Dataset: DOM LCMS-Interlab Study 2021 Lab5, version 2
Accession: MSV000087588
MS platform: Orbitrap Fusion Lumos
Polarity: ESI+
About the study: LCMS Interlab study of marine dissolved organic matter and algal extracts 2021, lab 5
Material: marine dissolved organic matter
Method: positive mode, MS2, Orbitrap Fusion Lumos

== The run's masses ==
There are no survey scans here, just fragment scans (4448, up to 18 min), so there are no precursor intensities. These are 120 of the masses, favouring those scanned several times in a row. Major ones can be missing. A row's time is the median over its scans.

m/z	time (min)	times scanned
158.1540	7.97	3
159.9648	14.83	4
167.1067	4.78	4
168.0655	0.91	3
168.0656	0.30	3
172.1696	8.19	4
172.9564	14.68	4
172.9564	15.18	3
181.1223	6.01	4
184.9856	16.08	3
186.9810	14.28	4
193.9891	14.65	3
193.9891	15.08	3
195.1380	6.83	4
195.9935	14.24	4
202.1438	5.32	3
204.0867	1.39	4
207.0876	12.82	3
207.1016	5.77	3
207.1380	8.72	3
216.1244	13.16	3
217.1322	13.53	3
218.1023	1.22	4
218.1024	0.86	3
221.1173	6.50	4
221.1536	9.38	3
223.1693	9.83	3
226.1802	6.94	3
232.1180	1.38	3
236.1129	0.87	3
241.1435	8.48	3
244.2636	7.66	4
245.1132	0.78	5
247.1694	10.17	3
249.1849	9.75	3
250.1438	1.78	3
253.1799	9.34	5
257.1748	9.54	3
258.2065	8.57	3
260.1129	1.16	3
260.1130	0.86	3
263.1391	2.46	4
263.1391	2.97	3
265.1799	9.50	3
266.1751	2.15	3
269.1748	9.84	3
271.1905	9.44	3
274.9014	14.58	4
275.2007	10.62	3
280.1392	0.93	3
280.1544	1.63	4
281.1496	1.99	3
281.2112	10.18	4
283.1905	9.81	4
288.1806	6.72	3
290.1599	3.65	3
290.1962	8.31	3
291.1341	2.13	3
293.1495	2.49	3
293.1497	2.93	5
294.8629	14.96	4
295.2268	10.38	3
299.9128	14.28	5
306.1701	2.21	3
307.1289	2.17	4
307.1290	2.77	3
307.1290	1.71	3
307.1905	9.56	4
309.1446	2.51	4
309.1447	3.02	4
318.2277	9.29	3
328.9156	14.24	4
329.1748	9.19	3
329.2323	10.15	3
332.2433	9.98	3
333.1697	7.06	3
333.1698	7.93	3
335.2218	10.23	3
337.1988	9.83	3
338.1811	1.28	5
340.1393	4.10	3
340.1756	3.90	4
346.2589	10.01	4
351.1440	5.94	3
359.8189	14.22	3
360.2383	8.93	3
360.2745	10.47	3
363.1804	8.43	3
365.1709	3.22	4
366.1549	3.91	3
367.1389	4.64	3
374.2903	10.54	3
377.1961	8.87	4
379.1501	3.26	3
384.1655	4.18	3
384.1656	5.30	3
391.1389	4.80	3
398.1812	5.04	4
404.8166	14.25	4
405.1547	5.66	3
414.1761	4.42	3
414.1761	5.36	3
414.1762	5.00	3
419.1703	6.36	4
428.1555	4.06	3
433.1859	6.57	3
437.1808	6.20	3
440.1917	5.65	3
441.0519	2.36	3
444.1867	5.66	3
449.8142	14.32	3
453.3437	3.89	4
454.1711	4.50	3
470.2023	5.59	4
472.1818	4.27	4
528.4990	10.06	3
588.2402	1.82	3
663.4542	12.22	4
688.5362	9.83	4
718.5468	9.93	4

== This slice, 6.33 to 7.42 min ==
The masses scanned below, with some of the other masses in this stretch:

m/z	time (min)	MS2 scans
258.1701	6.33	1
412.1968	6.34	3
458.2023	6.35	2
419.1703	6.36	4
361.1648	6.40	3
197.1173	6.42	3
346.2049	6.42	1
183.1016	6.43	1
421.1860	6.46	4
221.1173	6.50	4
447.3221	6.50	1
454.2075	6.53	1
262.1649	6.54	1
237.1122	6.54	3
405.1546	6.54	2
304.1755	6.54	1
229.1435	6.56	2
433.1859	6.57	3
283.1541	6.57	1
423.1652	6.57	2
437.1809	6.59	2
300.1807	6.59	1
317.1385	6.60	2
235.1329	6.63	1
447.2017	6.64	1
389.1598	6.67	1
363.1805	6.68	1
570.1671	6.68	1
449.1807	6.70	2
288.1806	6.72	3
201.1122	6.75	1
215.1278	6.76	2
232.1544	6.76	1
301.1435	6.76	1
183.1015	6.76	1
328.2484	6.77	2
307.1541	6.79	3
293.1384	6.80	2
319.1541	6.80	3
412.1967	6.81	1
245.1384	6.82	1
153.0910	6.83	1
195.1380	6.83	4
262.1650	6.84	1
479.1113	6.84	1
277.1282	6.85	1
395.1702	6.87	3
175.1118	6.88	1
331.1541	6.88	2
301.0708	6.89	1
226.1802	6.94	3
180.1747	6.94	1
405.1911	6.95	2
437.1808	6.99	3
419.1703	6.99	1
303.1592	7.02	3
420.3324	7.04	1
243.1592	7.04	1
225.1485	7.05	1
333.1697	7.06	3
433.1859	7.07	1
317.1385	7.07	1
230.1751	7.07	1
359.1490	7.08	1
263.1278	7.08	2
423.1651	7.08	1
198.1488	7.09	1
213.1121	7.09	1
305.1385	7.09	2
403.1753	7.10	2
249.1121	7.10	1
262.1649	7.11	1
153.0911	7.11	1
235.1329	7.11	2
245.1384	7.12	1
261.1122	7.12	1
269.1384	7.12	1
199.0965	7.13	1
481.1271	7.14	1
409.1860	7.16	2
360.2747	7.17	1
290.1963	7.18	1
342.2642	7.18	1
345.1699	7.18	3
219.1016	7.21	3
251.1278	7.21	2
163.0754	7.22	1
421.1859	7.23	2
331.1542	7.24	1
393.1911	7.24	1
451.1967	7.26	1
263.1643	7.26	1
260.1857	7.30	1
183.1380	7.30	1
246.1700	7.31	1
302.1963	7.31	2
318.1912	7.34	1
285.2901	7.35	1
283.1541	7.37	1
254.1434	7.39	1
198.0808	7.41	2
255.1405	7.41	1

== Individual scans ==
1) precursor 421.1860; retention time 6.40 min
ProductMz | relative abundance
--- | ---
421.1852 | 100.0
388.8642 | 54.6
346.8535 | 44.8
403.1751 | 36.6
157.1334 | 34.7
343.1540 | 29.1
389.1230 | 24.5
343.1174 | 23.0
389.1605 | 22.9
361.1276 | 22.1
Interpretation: Ion C22H29O8+, likely [M+H]+ of C22H28O8; structure open.
Annotated peaks: m/z 343.1174 C19H19O6+ | m/z 343.1540 C20H23O5+ | m/z 361.1276 C19H21O7+ | m/z 403.1751 C22H27O7+ | m/z 421.1852 C22H29O8+ (precursor)

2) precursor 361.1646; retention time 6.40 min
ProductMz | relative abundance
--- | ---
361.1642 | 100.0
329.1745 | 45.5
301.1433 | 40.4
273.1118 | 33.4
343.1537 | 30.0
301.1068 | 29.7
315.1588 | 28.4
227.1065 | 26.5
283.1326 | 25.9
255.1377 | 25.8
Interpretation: The ion is C20H25O6+. May be an in-source fragment.
Annotated peaks: m/z 227.1065 C15H15O2+ | m/z 255.1377 C17H19O2+ | m/z 273.1118 C16H17O4+ | m/z 283.1326 C18H19O3+ | m/z 301.1068 C17H17O5+ | m/z 301.1433 C18H21O4+ | m/z 315.1588 C19H23O4+ | m/z 343.1537 C20H23O5+ | m/z 361.1642 C20H25O6+ (precursor)

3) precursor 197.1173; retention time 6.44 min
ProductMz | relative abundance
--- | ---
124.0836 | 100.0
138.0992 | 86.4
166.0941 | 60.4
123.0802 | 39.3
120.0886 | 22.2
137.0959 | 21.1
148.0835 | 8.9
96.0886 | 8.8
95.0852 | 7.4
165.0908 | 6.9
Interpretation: The ion is C11H17O3+. A better scan would help confirm this. Some main peaks are unassigned, so the spectrum may be mixed.

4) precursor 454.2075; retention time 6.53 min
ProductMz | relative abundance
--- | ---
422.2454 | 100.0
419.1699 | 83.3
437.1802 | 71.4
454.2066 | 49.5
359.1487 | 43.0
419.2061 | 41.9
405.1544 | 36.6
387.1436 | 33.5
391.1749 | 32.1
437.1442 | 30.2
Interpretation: Ion formula probably C22H32NO9+.
Annotated peaks: m/z 359.1487 C20H23O6+ | m/z 387.1436 C21H23O7+ | m/z 391.1749 C21H27O7+ | m/z 405.1544 C21H25O8+ | m/z 419.1699 C22H27O8+ | m/z 437.1802 C22H29O9+ | m/z 454.2066 C22H32NO9+ (precursor)

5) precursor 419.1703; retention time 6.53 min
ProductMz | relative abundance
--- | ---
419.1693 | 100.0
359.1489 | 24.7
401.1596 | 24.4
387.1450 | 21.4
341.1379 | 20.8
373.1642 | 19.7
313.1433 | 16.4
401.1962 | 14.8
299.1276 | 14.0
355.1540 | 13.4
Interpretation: Ion formula probably C22H27O8+.
Annotated peaks: m/z 299.1276 C18H19O4+ | m/z 313.1433 C19H21O4+ | m/z 341.1379 C20H21O5+ | m/z 355.1540 C21H23O5+ | m/z 359.1489 C20H23O6+ | m/z 373.1642 C21H25O6+ | m/z 401.1596 C22H25O7+ | m/z 419.1693 C22H27O8+ (precursor)

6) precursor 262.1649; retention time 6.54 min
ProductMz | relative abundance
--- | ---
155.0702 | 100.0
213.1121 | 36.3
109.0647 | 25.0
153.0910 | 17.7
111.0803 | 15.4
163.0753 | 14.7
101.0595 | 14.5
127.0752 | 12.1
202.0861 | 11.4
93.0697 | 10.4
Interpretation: Ion C12H24NO5+, likely [M+NH4]+ of C12H20O5; structure open.
Annotated peaks: m/z 93.0697 C7H9+ | m/z 101.0595 C5H9O2+ | m/z 109.0647 C7H9O+ | m/z 111.0803 C7H11O+ | m/z 127.0752 C7H11O2+ | m/z 153.0910 C9H13O2+ | m/z 163.0753 C10H11O2+ | m/z 213.1121 C11H17O4+

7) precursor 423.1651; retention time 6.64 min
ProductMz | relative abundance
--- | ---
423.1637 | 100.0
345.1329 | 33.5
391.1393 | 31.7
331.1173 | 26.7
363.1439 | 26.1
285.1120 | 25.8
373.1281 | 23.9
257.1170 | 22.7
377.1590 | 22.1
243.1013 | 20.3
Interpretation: Ion C21H27O9+, likely [M+H]+ of C21H26O9; structure open.
Annotated peaks: m/z 243.1013 C15H15O3+ | m/z 257.1170 C16H17O3+ | m/z 285.1120 C17H17O4+ | m/z 331.1173 C18H19O6+ | m/z 345.1329 C19H21O6+ | m/z 363.1439 C19H23O7+ | m/z 373.1281 C20H21O7+ | m/z 377.1590 C20H25O7+ | m/z 423.1637 C21H27O9+ (precursor)
Structure candidates for C21H26O9 [M+H]+, most likely first: 0.15 COC(=O)CC1OC(=O)C=C2C1C(O)C1OC(=O)C3(C)C1C2(C)C(O)C1(C)OC13C | 0.12 COC1C(=O)OC2OC34C(=O)OC5CC(C(C)(C)C)C21C53CC1OC(=O)C(C)C14O | 0.06 C=C(C)C1CC2OC(=O)C34OC5OC(=O)C(OC)C51C23CC1OC(O)C(C)C14OC | 0.67 other

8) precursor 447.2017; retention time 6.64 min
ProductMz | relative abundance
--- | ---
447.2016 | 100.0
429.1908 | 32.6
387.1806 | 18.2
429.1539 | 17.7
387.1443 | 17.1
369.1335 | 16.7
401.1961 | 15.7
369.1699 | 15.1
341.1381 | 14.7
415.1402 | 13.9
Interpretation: Ion C24H31O8+, likely [M+H]+ of C24H30O8; structure open.
Annotated peaks: m/z 341.1381 C20H21O5+ | m/z 369.1335 C21H21O6+ | m/z 369.1699 C22H25O5+ | m/z 387.1443 C21H23O7+ | m/z 387.1806 C22H27O6+ | m/z 401.1961 C23H29O6+ | m/z 429.1908 C24H29O7+ | m/z 447.2016 C24H31O8+ (precursor)
Structure candidates for C24H30O8 [M+H]+, most likely first: 0.30 COC(=O)C1C(O)C2=CC(=O)CCC2(C)C23OC2CC2(C)C(CCC24CC(O)C(=O)O4)C13 | 0.70 other

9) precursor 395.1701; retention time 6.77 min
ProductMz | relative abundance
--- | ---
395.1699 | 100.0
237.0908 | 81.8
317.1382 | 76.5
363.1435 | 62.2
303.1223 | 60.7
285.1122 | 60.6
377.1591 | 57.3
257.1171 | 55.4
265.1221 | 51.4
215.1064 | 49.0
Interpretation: Ion C20H27O8+, likely [M+H]+ of C20H26O8; structure open.
Annotated peaks: m/z 215.1064 C14H15O2+ | m/z 257.1171 C16H17O3+ | m/z 265.1221 C18H17O2+ | m/z 285.1122 C17H17O4+ | m/z 303.1223 C17H19O5+ | m/z 317.1382 C18H21O5+ | m/z 363.1435 C19H23O7+ | m/z 377.1591 C20H25O7+ | m/z 395.1699 C20H27O8+ (precursor)

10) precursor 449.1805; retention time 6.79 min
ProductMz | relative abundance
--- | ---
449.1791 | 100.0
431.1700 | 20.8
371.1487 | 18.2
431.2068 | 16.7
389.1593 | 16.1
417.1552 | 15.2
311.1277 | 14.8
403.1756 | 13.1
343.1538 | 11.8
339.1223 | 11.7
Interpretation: Ion C23H29O9+, likely [M+H]+ of C23H28O9; structure open.
Annotated peaks: m/z 311.1277 C19H19O4+ | m/z 339.1223 C20H19O5+ | m/z 343.1538 C20H23O5+ | m/z 371.1487 C21H23O6+ | m/z 389.1593 C21H25O7+ | m/z 403.1756 C22H27O7+ | m/z 431.1700 C23H27O8+ | m/z 449.1791 C23H29O9+ (precursor)

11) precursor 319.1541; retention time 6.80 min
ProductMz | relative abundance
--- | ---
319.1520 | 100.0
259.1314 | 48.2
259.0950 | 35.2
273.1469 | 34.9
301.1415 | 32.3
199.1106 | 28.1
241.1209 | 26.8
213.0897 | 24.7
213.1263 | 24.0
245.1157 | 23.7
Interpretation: The ion is C18H23O5+.
Annotated peaks: m/z 199.1106 C14H15O+ | m/z 213.0897 C14H13O2+ | m/z 213.1263 C15H17O+ | m/z 241.1209 C16H17O2+ | m/z 319.1520 C18H23O5+ (precursor)

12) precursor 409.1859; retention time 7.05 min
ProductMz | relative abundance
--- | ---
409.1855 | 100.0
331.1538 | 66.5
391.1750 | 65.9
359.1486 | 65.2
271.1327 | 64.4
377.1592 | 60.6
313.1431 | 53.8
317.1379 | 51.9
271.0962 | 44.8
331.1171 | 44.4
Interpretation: The ion is C21H29O8+.
Annotated peaks: m/z 271.1327 C17H19O3+ | m/z 313.1431 C19H21O4+ | m/z 317.1379 C18H21O5+ | m/z 331.1171 C18H19O6+ | m/z 331.1538 C19H23O5+ | m/z 359.1486 C20H23O6+ | m/z 377.1592 C20H25O7+ | m/z 391.1750 C21H27O7+ | m/z 409.1855 C21H29O8+ (precursor)

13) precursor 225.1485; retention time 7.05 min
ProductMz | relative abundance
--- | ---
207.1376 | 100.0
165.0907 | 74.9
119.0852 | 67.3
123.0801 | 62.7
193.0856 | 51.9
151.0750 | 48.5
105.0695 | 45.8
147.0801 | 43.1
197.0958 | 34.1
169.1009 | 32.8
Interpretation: The ion is C13H21O3+.
Annotated peaks: m/z 105.0695 C8H9+ | m/z 119.0852 C9H11+ | m/z 123.0801 C8H11O+ | m/z 147.0801 C10H11O+ | m/z 151.0750 C9H11O2+ | m/z 165.0907 C10H13O2+ | m/z 207.1376 C13H19O2+

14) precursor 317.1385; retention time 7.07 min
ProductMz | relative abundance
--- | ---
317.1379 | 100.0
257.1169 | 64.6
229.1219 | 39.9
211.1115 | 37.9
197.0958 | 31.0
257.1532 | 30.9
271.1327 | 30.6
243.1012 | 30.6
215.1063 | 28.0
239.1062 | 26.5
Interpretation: The ion is C18H21O5+.
Annotated peaks: m/z 197.0958 C14H13O+ | m/z 211.1115 C15H15O+ | m/z 215.1063 C14H15O2+ | m/z 229.1219 C15H17O2+ | m/z 239.1062 C16H15O2+ | m/z 243.1012 C15H15O3+ | m/z 257.1169 C16H17O3+ | m/z 271.1327 C17H19O3+ | m/z 317.1379 C18H21O5+ (precursor)

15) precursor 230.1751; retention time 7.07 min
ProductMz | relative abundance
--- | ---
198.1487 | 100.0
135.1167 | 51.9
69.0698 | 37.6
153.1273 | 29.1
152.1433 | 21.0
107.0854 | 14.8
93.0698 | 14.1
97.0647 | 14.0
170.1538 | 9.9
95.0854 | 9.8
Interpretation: Ion C12H24NO3+, likely [M+H]+ of C12H23NO3; structure open. Class: Fatty Acyls.
Annotated peaks: m/z 69.0698 C5H9+ | m/z 93.0698 C7H9+ | m/z 95.0854 C7H11+ | m/z 97.0647 C6H9O+ | m/z 107.0854 C8H11+ | m/z 135.1167 C10H15+ | m/z 152.1433 C10H18N+ | m/z 153.1273 C10H17O+ | m/z 170.1538 C10H20NO+ | m/z 198.1487 C11H20NO2+

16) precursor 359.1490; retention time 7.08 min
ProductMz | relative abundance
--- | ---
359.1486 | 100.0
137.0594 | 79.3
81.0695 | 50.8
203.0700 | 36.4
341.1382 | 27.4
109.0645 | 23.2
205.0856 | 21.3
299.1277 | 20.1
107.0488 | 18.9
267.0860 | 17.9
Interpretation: The ion is C20H23O6+.
Annotated peaks: m/z 81.0695 C6H9+ | m/z 107.0488 C7H7O+ | m/z 109.0645 C7H9O+ | m/z 137.0594 C8H9O2+ | m/z 203.0700 C12H11O3+ | m/z 205.0856 C12H13O3+ | m/z 267.0860 C13H15O6+ | m/z 299.1277 C18H19O4+ | m/z 341.1382 C20H21O5+ | m/z 359.1486 C20H23O6+ (precursor)

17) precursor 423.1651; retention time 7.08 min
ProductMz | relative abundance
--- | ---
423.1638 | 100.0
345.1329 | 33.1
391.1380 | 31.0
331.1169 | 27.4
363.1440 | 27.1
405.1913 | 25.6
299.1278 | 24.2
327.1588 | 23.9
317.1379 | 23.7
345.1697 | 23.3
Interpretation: Ion C21H27O9+, likely [M+H]+ of C21H26O9; structure open.
Annotated peaks: m/z 299.1278 C18H19O4+ | m/z 317.1379 C18H21O5+ | m/z 327.1588 C20H23O4+ | m/z 331.1169 C18H19O6+ | m/z 345.1329 C19H21O6+ | m/z 345.1697 C20H25O5+ | m/z 363.1440 C19H23O7+ | m/z 391.1380 C20H23O8+ | m/z 423.1638 C21H27O9+ (precursor)
Structure candidates for C21H26O9 [M+H]+, most likely first: 0.15 COC(=O)CC1OC(=O)C=C2C1C(O)C1OC(=O)C3(C)C1C2(C)C(O)C1(C)OC13C | 0.07 C=C(C)C1CC2OC(=O)C34OC5OC(=O)C(OC)C51C23CC1OC(O)C(C)C14OC | 0.05 COC1C(=O)OC2OC34C(=O)OC5CC(C(C)(C)C)C21C53CC1OC(=O)C(C)C14O | 0.03 COC(=O)C12OCC34C(CC5C(C)=C(O)C(=O)CC5(C)C3C(O)C1O)OC(=O)CC24 (in silico) | 0.70 other

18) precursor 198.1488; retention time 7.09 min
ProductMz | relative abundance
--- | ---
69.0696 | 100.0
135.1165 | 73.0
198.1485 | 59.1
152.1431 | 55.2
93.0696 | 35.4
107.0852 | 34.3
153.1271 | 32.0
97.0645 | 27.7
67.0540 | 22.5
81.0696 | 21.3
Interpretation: The ion is C11H20NO2+.
Annotated peaks: m/z 67.0540 C5H7+ | m/z 69.0696 C5H9+ | m/z 81.0696 C6H9+ | m/z 93.0696 C7H9+ | m/z 97.0645 C6H9O+ | m/z 107.0852 C8H11+ | m/z 135.1165 C10H15+ | m/z 152.1431 C10H18N+ | m/z 153.1271 C10H17O+ | m/z 198.1485 C11H20NO2+ (precursor)

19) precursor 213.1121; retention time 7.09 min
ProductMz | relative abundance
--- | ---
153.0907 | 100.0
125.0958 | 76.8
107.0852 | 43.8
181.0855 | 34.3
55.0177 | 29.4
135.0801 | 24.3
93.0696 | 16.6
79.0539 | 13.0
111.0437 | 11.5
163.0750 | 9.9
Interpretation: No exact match. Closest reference: Genipin, COC(=O)C1=COC(O)C2C(CO)=CCC12 ([M+H-H2O]+ 209.0808), shifted by +4.0313 (+H4). (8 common, 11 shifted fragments) That gives C11H17O4+. Treat the relationship as a lead only.
Annotated peaks: m/z 55.0177 C3H3O+ | m/z 79.0539 C6H7+ | m/z 93.0696 C7H9+ | m/z 107.0852 C8H11+ | m/z 125.0958 C8H13O+ | m/z 135.0801 C9H11O+ | m/z 153.0907 C9H13O2+ | m/z 163.0750 C10H11O2+ | m/z 181.0855 C10H13O3+

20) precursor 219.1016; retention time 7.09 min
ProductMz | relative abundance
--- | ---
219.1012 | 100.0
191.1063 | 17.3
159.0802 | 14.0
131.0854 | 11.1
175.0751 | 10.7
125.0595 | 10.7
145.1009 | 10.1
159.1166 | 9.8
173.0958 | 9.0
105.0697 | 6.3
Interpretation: The ion is C13H15O3+.
Annotated peaks: m/z 105.0697 C8H9+ | m/z 125.0595 C7H9O2+ | m/z 131.0854 C10H11+ | m/z 145.1009 C11H13+ | m/z 159.0802 C11H11O+ | m/z 173.0958 C12H13O+ | m/z 175.0751 C11H11O2+ | m/z 191.1063 C12H15O2+ | m/z 219.1012 C13H15O3+ (precursor)

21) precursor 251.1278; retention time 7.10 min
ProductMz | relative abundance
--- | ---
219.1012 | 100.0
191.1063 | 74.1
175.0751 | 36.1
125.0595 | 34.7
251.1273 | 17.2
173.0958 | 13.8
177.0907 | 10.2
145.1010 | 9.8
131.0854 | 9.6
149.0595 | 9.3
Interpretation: The ion is C14H19O4+.
Annotated peaks: m/z 125.0595 C7H9O2+ | m/z 131.0854 C10H11+ | m/z 145.1010 C11H13+ | m/z 149.0595 C9H9O2+ | m/z 173.0958 C12H13O+ | m/z 175.0751 C11H11O2+ | m/z 177.0907 C11H13O2+ | m/z 191.1063 C12H15O2+ | m/z 219.1012 C13H15O3+ | m/z 251.1273 C14H19O4+ (precursor)

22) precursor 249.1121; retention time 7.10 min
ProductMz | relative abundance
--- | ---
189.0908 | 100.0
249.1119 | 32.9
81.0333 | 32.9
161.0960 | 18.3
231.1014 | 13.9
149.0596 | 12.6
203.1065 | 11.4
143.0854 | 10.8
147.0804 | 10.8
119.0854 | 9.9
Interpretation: The ion is C14H17O4+.
Annotated peaks: m/z 81.0333 C5H5O+ | m/z 119.0854 C9H11+ | m/z 143.0854 C11H11+ | m/z 147.0804 C10H11O+ | m/z 149.0596 C9H9O2+ | m/z 161.0960 C11H13O+ | m/z 189.0908 C12H13O2+ | m/z 203.1065 C13H15O2+ | m/z 231.1014 C14H15O3+ | m/z 249.1119 C14H17O4+ (precursor)

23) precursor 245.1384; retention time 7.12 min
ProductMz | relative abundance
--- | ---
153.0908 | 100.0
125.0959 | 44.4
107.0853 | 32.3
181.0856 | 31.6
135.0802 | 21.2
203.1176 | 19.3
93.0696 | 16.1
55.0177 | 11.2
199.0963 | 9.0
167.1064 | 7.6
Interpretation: [M+H]+ of C12H20O5; a weak lead is dimethyl 4-oxodecanedioate, COC(=O)CCCCCC(=O)CCC(=O)OC or something close to it.
Annotated peaks: m/z 55.0177 C3H3O+ | m/z 93.0696 C7H9+ | m/z 107.0853 C8H11+ | m/z 125.0959 C8H13O+ | m/z 135.0802 C9H11O+ | m/z 153.0908 C9H13O2+ | m/z 167.1064 C10H15O2+ | m/z 181.0856 C10H13O3+ | m/z 199.0963 C10H15O4+
Structure candidates for C12H20O5 [M+H]+, most likely first: 0.38 dimethyl 4-oxodecanedioate, COC(=O)CCCCCC(=O)CCC(=O)OC | 0.04 dimethyl 5-oxodecanedioate, COC(=O)CCCCC(=O)CCCC(=O)OC | 0.03 dimethyl 2-(3-oxobutyl)hexanedioate, COC(=O)CCCC(CCC(C)=O)C(=O)OC | 0.55 other

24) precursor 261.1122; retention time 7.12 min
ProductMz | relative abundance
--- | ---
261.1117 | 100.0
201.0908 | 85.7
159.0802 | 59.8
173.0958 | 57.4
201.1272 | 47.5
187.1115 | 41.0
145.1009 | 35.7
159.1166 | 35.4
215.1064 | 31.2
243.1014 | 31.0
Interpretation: The ion is C15H17O4+.
Annotated peaks: m/z 145.1009 C11H13+ | m/z 159.0802 C11H11O+ | m/z 159.1166 C12H15+ | m/z 173.0958 C12H13O+ | m/z 187.1115 C13H15O+ | m/z 201.0908 C13H13O2+ | m/z 215.1064 C14H15O2+ | m/z 243.1014 C15H15O3+ | m/z 261.1117 C15H17O4+ (precursor)

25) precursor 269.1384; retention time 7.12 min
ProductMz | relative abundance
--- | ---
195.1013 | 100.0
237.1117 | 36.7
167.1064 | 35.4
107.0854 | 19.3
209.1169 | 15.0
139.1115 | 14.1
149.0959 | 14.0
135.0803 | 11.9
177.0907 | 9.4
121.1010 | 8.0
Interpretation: The ion is C14H21O5+.
Annotated peaks: m/z 107.0854 C8H11+ | m/z 121.1010 C9H13+ | m/z 135.0803 C9H11O+ | m/z 139.1115 C9H15O+ | m/z 149.0959 C10H13O+ | m/z 167.1064 C10H15O2+ | m/z 177.0907 C11H13O2+ | m/z 195.1013 C11H15O3+ | m/z 209.1169 C12H17O3+ | m/z 237.1117 C13H17O4+

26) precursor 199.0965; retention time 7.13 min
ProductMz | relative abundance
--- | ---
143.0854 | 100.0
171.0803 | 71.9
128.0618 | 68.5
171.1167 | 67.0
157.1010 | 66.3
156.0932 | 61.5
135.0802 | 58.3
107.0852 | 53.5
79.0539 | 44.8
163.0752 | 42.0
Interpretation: The ion is C10H15O4+.
Annotated peaks: m/z 79.0539 C6H7+ | m/z 107.0852 C8H11+ | m/z 128.0618 C10H8+• | m/z 135.0802 C9H11O+ | m/z 163.0752 C10H11O2+

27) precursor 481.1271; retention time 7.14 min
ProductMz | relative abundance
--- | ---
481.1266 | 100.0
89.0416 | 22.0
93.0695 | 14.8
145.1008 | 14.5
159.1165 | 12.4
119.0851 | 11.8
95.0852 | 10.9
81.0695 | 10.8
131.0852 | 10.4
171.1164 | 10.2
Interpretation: Formula candidates: C21H30BrN4O2S+ 0.13; C21H25N2O9S+ 0.08. Fragments with one fitting formula: 171.1164 C13H15+, 159.1165 C12H15+, 145.1008 C11H13+, 131.0852 C10H11+, 119.0851 C9H11+, 95.0852 C7H11+, 93.0695 C7H9+, 81.0695 C6H9+.

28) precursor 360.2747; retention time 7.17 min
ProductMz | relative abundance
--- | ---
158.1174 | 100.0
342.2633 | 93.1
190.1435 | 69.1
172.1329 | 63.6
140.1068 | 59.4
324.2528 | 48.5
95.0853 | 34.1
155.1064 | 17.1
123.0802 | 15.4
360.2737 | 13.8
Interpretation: Ion C19H38NO5+, likely [M+H]+ of C19H37NO5; structure open.
Annotated peaks: m/z 95.0853 C7H11+ | m/z 123.0802 C8H11O+ | m/z 140.1068 C8H14NO+ | m/z 155.1064 C9H15O2+ | m/z 158.1174 C8H16NO2+ | m/z 172.1329 C9H18NO2+ | m/z 190.1435 C9H20NO3+ | m/z 324.2528 C19H34NO3+ | m/z 342.2633 C19H36NO4+ | m/z 360.2737 C19H38NO5+ (precursor)

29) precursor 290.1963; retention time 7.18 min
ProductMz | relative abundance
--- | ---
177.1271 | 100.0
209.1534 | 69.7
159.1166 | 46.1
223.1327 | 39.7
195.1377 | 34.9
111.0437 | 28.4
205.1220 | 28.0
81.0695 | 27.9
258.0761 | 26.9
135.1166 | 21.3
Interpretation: Ion C14H28NO5+, likely [M+NH4]+ of C14H24O5; structure open.
Annotated peaks: m/z 81.0695 C6H9+ | m/z 111.0437 C6H7O2+ | m/z 135.1166 C10H15+ | m/z 159.1166 C12H15+ | m/z 177.1271 C12H17O+ | m/z 195.1377 C12H19O2+ | m/z 205.1220 C13H17O2+ | m/z 209.1534 C13H21O2+ | m/z 223.1327 C13H19O3+

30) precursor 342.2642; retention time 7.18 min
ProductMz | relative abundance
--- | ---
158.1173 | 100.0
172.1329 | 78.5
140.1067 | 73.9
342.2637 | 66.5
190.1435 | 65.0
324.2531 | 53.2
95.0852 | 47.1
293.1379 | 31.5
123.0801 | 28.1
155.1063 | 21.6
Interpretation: Comes out with scan 28, and the two masses fit one molecule, C19H37NO5, as [M+H]+ there and [M+H-H2O]+ here. The ion is then C19H36NO4+.
Annotated peaks: m/z 95.0852 C7H11+ | m/z 123.0801 C8H11O+ | m/z 140.1067 C8H14NO+ | m/z 155.1063 C9H15O2+ | m/z 158.1173 C8H16NO2+ | m/z 172.1329 C9H18NO2+ | m/z 190.1435 C9H20NO3+ | m/z 324.2531 C19H34NO3+ | m/z 342.2637 C19H36NO4+ (precursor)

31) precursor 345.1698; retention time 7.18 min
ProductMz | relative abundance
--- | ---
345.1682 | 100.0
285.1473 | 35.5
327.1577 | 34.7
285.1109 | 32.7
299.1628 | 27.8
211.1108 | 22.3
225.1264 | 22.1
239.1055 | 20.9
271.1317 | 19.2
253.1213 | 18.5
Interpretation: The ion is C20H25O5+.
Annotated peaks: m/z 211.1108 C15H15O+ | m/z 225.1264 C16H17O+ | m/z 239.1055 C16H15O2+ | m/z 253.1213 C17H17O2+ | m/z 271.1317 C17H19O3+ | m/z 285.1109 C17H17O4+ | m/z 285.1473 C18H21O3+ | m/z 299.1628 C19H23O3+ | m/z 327.1577 C20H23O4+ | m/z 345.1682 C20H25O5+ (precursor)

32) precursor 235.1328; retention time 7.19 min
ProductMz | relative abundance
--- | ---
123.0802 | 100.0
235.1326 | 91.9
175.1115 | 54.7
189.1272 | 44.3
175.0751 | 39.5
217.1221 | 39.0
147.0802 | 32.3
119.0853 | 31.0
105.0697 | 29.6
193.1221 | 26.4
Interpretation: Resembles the [M+H]+ spectrum of 1,2-Dihydro-alpha-santonin (CC1=C2C3OC(=O)C(C)C3CCC2(C)CCC1=O, m/z 249.1485); the precursor differs by -CH2. 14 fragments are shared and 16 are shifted. That gives C14H18O3 ([M+H]+). The formula is firmer than the structure.
Annotated peaks: m/z 105.0697 C8H9+ | m/z 119.0853 C9H11+ | m/z 123.0802 C8H11O+ | m/z 147.0802 C10H11O+ | m/z 175.1115 C12H15O+ | m/z 189.1272 C13H17O+ | m/z 193.1221 C12H17O2+ | m/z 217.1221 C14H17O2+ | m/z 235.1326 C14H19O3+ (precursor)

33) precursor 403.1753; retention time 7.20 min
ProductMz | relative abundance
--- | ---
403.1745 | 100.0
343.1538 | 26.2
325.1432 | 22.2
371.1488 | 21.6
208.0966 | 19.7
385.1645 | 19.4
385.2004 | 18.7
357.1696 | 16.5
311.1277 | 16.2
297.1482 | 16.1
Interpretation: Ion formula probably C22H27O7+.
Annotated peaks: m/z 297.1482 C19H21O3+ | m/z 311.1277 C19H19O4+ | m/z 325.1432 C20H21O4+ | m/z 343.1538 C20H23O5+ | m/z 357.1696 C21H25O5+ | m/z 371.1488 C21H23O6+ | m/z 385.1645 C22H25O6+ | m/z 403.1745 C22H27O7+ (precursor)

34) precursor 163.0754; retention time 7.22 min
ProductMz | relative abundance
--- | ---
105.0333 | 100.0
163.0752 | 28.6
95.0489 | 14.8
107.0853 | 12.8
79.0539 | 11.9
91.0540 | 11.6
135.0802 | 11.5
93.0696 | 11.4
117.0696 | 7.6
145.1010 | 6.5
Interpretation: The ion is C10H11O2+.
Annotated peaks: m/z 79.0539 C6H7+ | m/z 91.0540 C7H7+ | m/z 93.0696 C7H9+ | m/z 95.0489 C6H7O+ | m/z 105.0333 C7H5O+ | m/z 107.0853 C8H11+ | m/z 117.0696 C9H9+ | m/z 135.0802 C9H11O+ | m/z 163.0752 C10H11O2+ (precursor)

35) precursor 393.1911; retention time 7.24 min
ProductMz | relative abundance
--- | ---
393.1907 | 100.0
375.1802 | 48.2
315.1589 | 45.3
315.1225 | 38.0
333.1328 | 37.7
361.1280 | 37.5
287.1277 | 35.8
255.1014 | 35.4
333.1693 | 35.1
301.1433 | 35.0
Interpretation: Ion C21H29O7+, likely [M+H]+ of C21H28O7; structure open.
Annotated peaks: m/z 287.1277 C17H19O4+ | m/z 301.1433 C18H21O4+ | m/z 315.1225 C18H19O5+ | m/z 315.1589 C19H23O4+ | m/z 333.1328 C18H21O6+ | m/z 333.1693 C19H25O5+ | m/z 375.1802 C21H27O6+ | m/z 393.1907 C21H29O7+ (precursor)

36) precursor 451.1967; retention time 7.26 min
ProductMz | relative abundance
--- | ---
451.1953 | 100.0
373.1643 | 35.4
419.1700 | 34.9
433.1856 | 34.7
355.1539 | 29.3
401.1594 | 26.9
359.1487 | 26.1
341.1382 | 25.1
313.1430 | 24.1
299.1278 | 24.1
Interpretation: The ion is C23H31O9+.
Annotated peaks: m/z 299.1278 C18H19O4+ | m/z 313.1430 C19H21O4+ | m/z 341.1382 C20H21O5+ | m/z 355.1539 C21H23O5+ | m/z 359.1487 C20H23O6+ | m/z 373.1643 C21H25O6+ | m/z 401.1594 C22H25O7+ | m/z 419.1700 C22H27O8+ | m/z 433.1856 C23H29O8+ | m/z 451.1953 C23H31O9+ (precursor)

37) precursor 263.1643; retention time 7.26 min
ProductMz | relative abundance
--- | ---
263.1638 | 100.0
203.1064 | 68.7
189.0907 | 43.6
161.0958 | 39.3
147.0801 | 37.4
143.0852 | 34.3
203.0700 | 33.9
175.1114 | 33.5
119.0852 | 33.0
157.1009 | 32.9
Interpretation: The ion is C16H23O3+.
Annotated peaks: m/z 119.0852 C9H11+ | m/z 143.0852 C11H11+ | m/z 147.0801 C10H11O+ | m/z 157.1009 C12H13+ | m/z 161.0958 C11H13O+ | m/z 175.1114 C12H15O+ | m/z 189.0907 C12H13O2+ | m/z 203.1064 C13H15O2+ | m/z 263.1638 C16H23O3+ (precursor)

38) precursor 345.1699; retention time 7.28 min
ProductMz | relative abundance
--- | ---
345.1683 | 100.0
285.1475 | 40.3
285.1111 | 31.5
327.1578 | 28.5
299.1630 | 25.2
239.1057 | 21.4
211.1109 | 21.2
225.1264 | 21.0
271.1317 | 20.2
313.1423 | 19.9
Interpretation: The ion is C20H25O5+.
Annotated peaks: m/z 211.1109 C15H15O+ | m/z 225.1264 C16H17O+ | m/z 239.1057 C16H15O2+ | m/z 271.1317 C17H19O3+ | m/z 285.1111 C17H17O4+ | m/z 285.1475 C18H21O3+ | m/z 299.1630 C19H23O3+ | m/z 313.1423 C19H21O4+ | m/z 327.1578 C20H23O4+ | m/z 345.1683 C20H25O5+ (precursor)

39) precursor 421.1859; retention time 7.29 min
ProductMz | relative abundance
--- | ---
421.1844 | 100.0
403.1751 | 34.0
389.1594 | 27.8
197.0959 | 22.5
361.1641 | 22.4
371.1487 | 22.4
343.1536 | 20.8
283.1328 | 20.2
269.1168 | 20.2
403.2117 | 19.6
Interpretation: Ion C22H29O8+, likely [M+H]+ of C22H28O8; structure open.
Annotated peaks: m/z 197.0959 C14H13O+ | m/z 269.1168 C17H17O3+ | m/z 283.1328 C18H19O3+ | m/z 343.1536 C20H23O5+ | m/z 361.1641 C20H25O6+ | m/z 371.1487 C21H23O6+ | m/z 389.1594 C21H25O7+ | m/z 403.1751 C22H27O7+ | m/z 421.1844 C22H29O8+ (precursor)
Structure candidates for C22H28O8 [M+H]+, most likely first: 0.18 COC1=C(OC)C(=O)C2(C)C(C1)CC1OC(=O)CC3C(CO)=C(OC)C(=O)C2C13C | 0.03 COC(=O)C(CC=O)C1(C)CCC2C(=O)OC(c3ccoc3)CC2(C)C1C(=O)OC | 0.03 COC(=O)C(C)C1CC(=O)OC2CC3C(C)=CC(=O)C(OC)C3(C)C3C(=O)OCC213 (in silico) | 0.03 COC(=O)CC1C(C)C(=O)OC2CC3C(C)=CC(=O)C(OC)C3(C)C3C(=O)OCC213 (in silico) | 0.73 other

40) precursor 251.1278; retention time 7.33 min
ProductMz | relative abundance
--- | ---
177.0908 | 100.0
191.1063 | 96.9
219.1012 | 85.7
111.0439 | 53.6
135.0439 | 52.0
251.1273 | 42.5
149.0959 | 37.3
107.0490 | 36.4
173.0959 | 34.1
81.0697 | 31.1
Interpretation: The ion is C14H19O4+. May be an in-source fragment.
Annotated peaks: m/z 81.0697 C6H9+ | m/z 107.0490 C7H7O+ | m/z 111.0439 C6H7O2+ | m/z 135.0439 C8H7O2+ | m/z 149.0959 C10H13O+ | m/z 173.0959 C12H13O+ | m/z 177.0908 C11H13O2+ | m/z 191.1063 C12H15O2+ | m/z 219.1012 C13H15O3+ | m/z 251.1273 C14H19O4+ (precursor)

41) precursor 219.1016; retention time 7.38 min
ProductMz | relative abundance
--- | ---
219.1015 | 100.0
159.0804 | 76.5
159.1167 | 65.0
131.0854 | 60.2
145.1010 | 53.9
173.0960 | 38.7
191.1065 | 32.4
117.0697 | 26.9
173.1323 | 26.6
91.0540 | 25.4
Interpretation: The ion is C13H15O3+.
Annotated peaks: m/z 91.0540 C7H7+ | m/z 117.0697 C9H9+ | m/z 131.0854 C10H11+ | m/z 145.1010 C11H13+ | m/z 159.0804 C11H11O+ | m/z 173.0960 C12H13O+ | m/z 191.1065 C12H15O2+ | m/z 219.1015 C13H15O3+ (precursor)

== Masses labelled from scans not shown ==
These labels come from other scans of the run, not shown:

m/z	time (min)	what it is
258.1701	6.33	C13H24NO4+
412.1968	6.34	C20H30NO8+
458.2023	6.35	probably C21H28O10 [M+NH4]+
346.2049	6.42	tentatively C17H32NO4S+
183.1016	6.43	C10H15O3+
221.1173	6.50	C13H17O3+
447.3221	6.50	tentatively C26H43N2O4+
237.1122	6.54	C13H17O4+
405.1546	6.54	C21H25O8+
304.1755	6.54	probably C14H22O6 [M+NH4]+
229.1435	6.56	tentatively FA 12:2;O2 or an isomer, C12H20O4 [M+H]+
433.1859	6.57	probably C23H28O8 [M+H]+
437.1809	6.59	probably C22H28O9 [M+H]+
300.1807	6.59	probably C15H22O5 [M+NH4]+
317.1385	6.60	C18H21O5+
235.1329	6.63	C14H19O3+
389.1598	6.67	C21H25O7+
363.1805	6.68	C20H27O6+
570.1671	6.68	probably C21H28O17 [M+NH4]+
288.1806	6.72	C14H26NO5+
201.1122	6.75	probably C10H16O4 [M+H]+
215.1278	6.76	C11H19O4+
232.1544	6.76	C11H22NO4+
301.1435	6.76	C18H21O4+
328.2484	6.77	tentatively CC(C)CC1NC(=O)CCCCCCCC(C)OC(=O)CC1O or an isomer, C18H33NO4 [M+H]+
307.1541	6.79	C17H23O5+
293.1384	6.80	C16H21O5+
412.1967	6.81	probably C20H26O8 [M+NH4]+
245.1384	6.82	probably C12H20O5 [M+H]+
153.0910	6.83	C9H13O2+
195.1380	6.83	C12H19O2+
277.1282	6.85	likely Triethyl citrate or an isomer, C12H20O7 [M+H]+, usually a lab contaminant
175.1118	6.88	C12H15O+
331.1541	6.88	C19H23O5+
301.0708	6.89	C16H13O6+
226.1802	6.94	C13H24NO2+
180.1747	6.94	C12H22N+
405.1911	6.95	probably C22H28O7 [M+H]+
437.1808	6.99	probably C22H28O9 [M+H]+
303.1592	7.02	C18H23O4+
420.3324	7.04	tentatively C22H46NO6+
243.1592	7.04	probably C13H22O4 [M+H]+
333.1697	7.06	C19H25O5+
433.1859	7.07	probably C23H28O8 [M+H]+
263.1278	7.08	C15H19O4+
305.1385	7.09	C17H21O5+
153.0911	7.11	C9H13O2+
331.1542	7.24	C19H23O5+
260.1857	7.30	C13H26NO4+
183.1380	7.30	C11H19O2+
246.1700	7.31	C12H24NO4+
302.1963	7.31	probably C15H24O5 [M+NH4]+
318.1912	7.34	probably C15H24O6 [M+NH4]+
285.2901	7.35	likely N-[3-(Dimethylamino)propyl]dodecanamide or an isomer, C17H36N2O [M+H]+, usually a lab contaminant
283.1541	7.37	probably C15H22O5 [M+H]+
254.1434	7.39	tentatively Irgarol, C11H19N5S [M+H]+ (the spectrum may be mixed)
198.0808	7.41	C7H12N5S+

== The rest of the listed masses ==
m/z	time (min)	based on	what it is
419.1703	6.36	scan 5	tentatively C22H27O8+
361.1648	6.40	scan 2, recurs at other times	C20H25O6+ (perhaps background, or a peak's tail)
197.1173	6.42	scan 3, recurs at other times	probably C11H17O3+ (the spectrum may be mixed) (perhaps background, or a peak's tail)
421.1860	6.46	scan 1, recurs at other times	probably C22H28O8 [M+H]+ (perhaps background, or a peak's tail)
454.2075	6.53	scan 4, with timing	probably [M+NH4]+ of the molecule that gives 437.1809 (C22H28O9)
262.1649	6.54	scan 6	probably C12H20O5 [M+NH4]+
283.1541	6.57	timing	probably [M+H]+ of the molecule that gives 300.1807 (C15H22O5)
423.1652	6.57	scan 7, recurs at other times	probably C21H26O9 [M+H]+ (perhaps background, or a peak's tail)
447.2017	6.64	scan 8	probably C24H30O8 [M+H]+
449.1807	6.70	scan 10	probably C23H28O9 [M+H]+
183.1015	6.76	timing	probably [M+H-H2O]+ of the molecule that gives 201.1122 (C10H16O4)
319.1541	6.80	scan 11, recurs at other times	C18H23O5+ (perhaps background, or a peak's tail)
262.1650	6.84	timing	probably [M+NH4]+ of the molecule that gives 245.1384 (C12H20O5)
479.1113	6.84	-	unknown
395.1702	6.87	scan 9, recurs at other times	probably C20H26O8 [M+H]+ (perhaps background, or a peak's tail)
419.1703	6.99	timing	probably [M+H-H2O]+ of the molecule that gives 437.1808 (C22H28O9)
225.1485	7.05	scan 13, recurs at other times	C13H21O3+ (perhaps background, or a peak's tail)
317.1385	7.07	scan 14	C18H21O5+
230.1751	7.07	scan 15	probably C12H23NO3 [M+H]+
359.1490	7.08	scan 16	C20H23O6+
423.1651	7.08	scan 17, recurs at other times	probably C21H26O9 [M+H]+ (perhaps background, or a peak's tail)
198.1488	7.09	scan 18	C11H20NO2+
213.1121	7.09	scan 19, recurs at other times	C11H17O4+ (perhaps background, or a peak's tail)
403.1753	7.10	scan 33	tentatively C22H27O7+
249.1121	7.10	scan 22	C14H17O4+
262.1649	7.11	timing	probably [M+NH4]+ of the molecule that gives 245.1384 (tentatively dimethyl 4-oxodecanedioate or an isomer)
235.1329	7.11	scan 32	probably C14H18O3 [M+H]+
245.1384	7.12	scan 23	tentatively dimethyl 4-oxodecanedioate or an isomer, C12H20O5 [M+H]+
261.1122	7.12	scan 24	C15H17O4+
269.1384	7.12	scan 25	C14H21O5+
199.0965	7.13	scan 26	C10H15O4+
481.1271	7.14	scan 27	unknown
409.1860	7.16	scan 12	C21H29O8+
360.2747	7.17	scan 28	probably C19H37NO5 [M+H]+
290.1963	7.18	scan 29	probably C14H24O5 [M+NH4]+
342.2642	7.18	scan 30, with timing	probably [M+H-H2O]+ of the molecule that gives 360.2747 (C19H37NO5)
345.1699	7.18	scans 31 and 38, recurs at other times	C20H25O5+ (perhaps background, or a peak's tail)
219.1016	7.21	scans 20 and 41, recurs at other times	C13H15O3+ (perhaps background, or a peak's tail)
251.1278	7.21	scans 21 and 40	C14H19O4+
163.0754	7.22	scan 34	C10H11O2+
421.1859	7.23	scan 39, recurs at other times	probably C22H28O8 [M+H]+ (perhaps background, or a peak's tail)
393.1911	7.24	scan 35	probably C21H28O7 [M+H]+
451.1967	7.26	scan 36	C23H31O9+
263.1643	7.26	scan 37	C16H23O3+
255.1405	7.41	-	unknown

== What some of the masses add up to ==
- At 6.59 min, 2 masses probably come from one molecule, C22H28O9: 437.1809 [M+H]+ and 454.2075 [M+NH4]+.
- At 6.59 min, 2 masses probably come from one molecule, C15H22O5: 300.1807 [M+NH4]+ and 283.1541 [M+H]+.
- At 6.75 min, 2 masses probably come from one molecule, C10H16O4: 201.1122 [M+H]+ and 183.1015 [M+H-H2O]+.
- At 6.82 min, 2 masses probably come from one molecule, C12H20O5: 245.1384 [M+H]+ and 262.1650 [M+NH4]+.
- At 6.99 min, 2 masses probably come from one molecule, C22H28O9: 437.1808 [M+H]+ and 419.1703 [M+H-H2O]+.
- At 7.12 min, 2 masses probably come from one molecule, tentatively dimethyl 4-oxodecanedioate or an isomer (C12H20O5): 245.1384 [M+H]+ and 262.1649 [M+NH4]+.
- At 7.17 min, 2 masses probably come from one molecule, C19H37NO5: 360.2747 [M+H]+ and 342.2642 [M+H-H2O]+.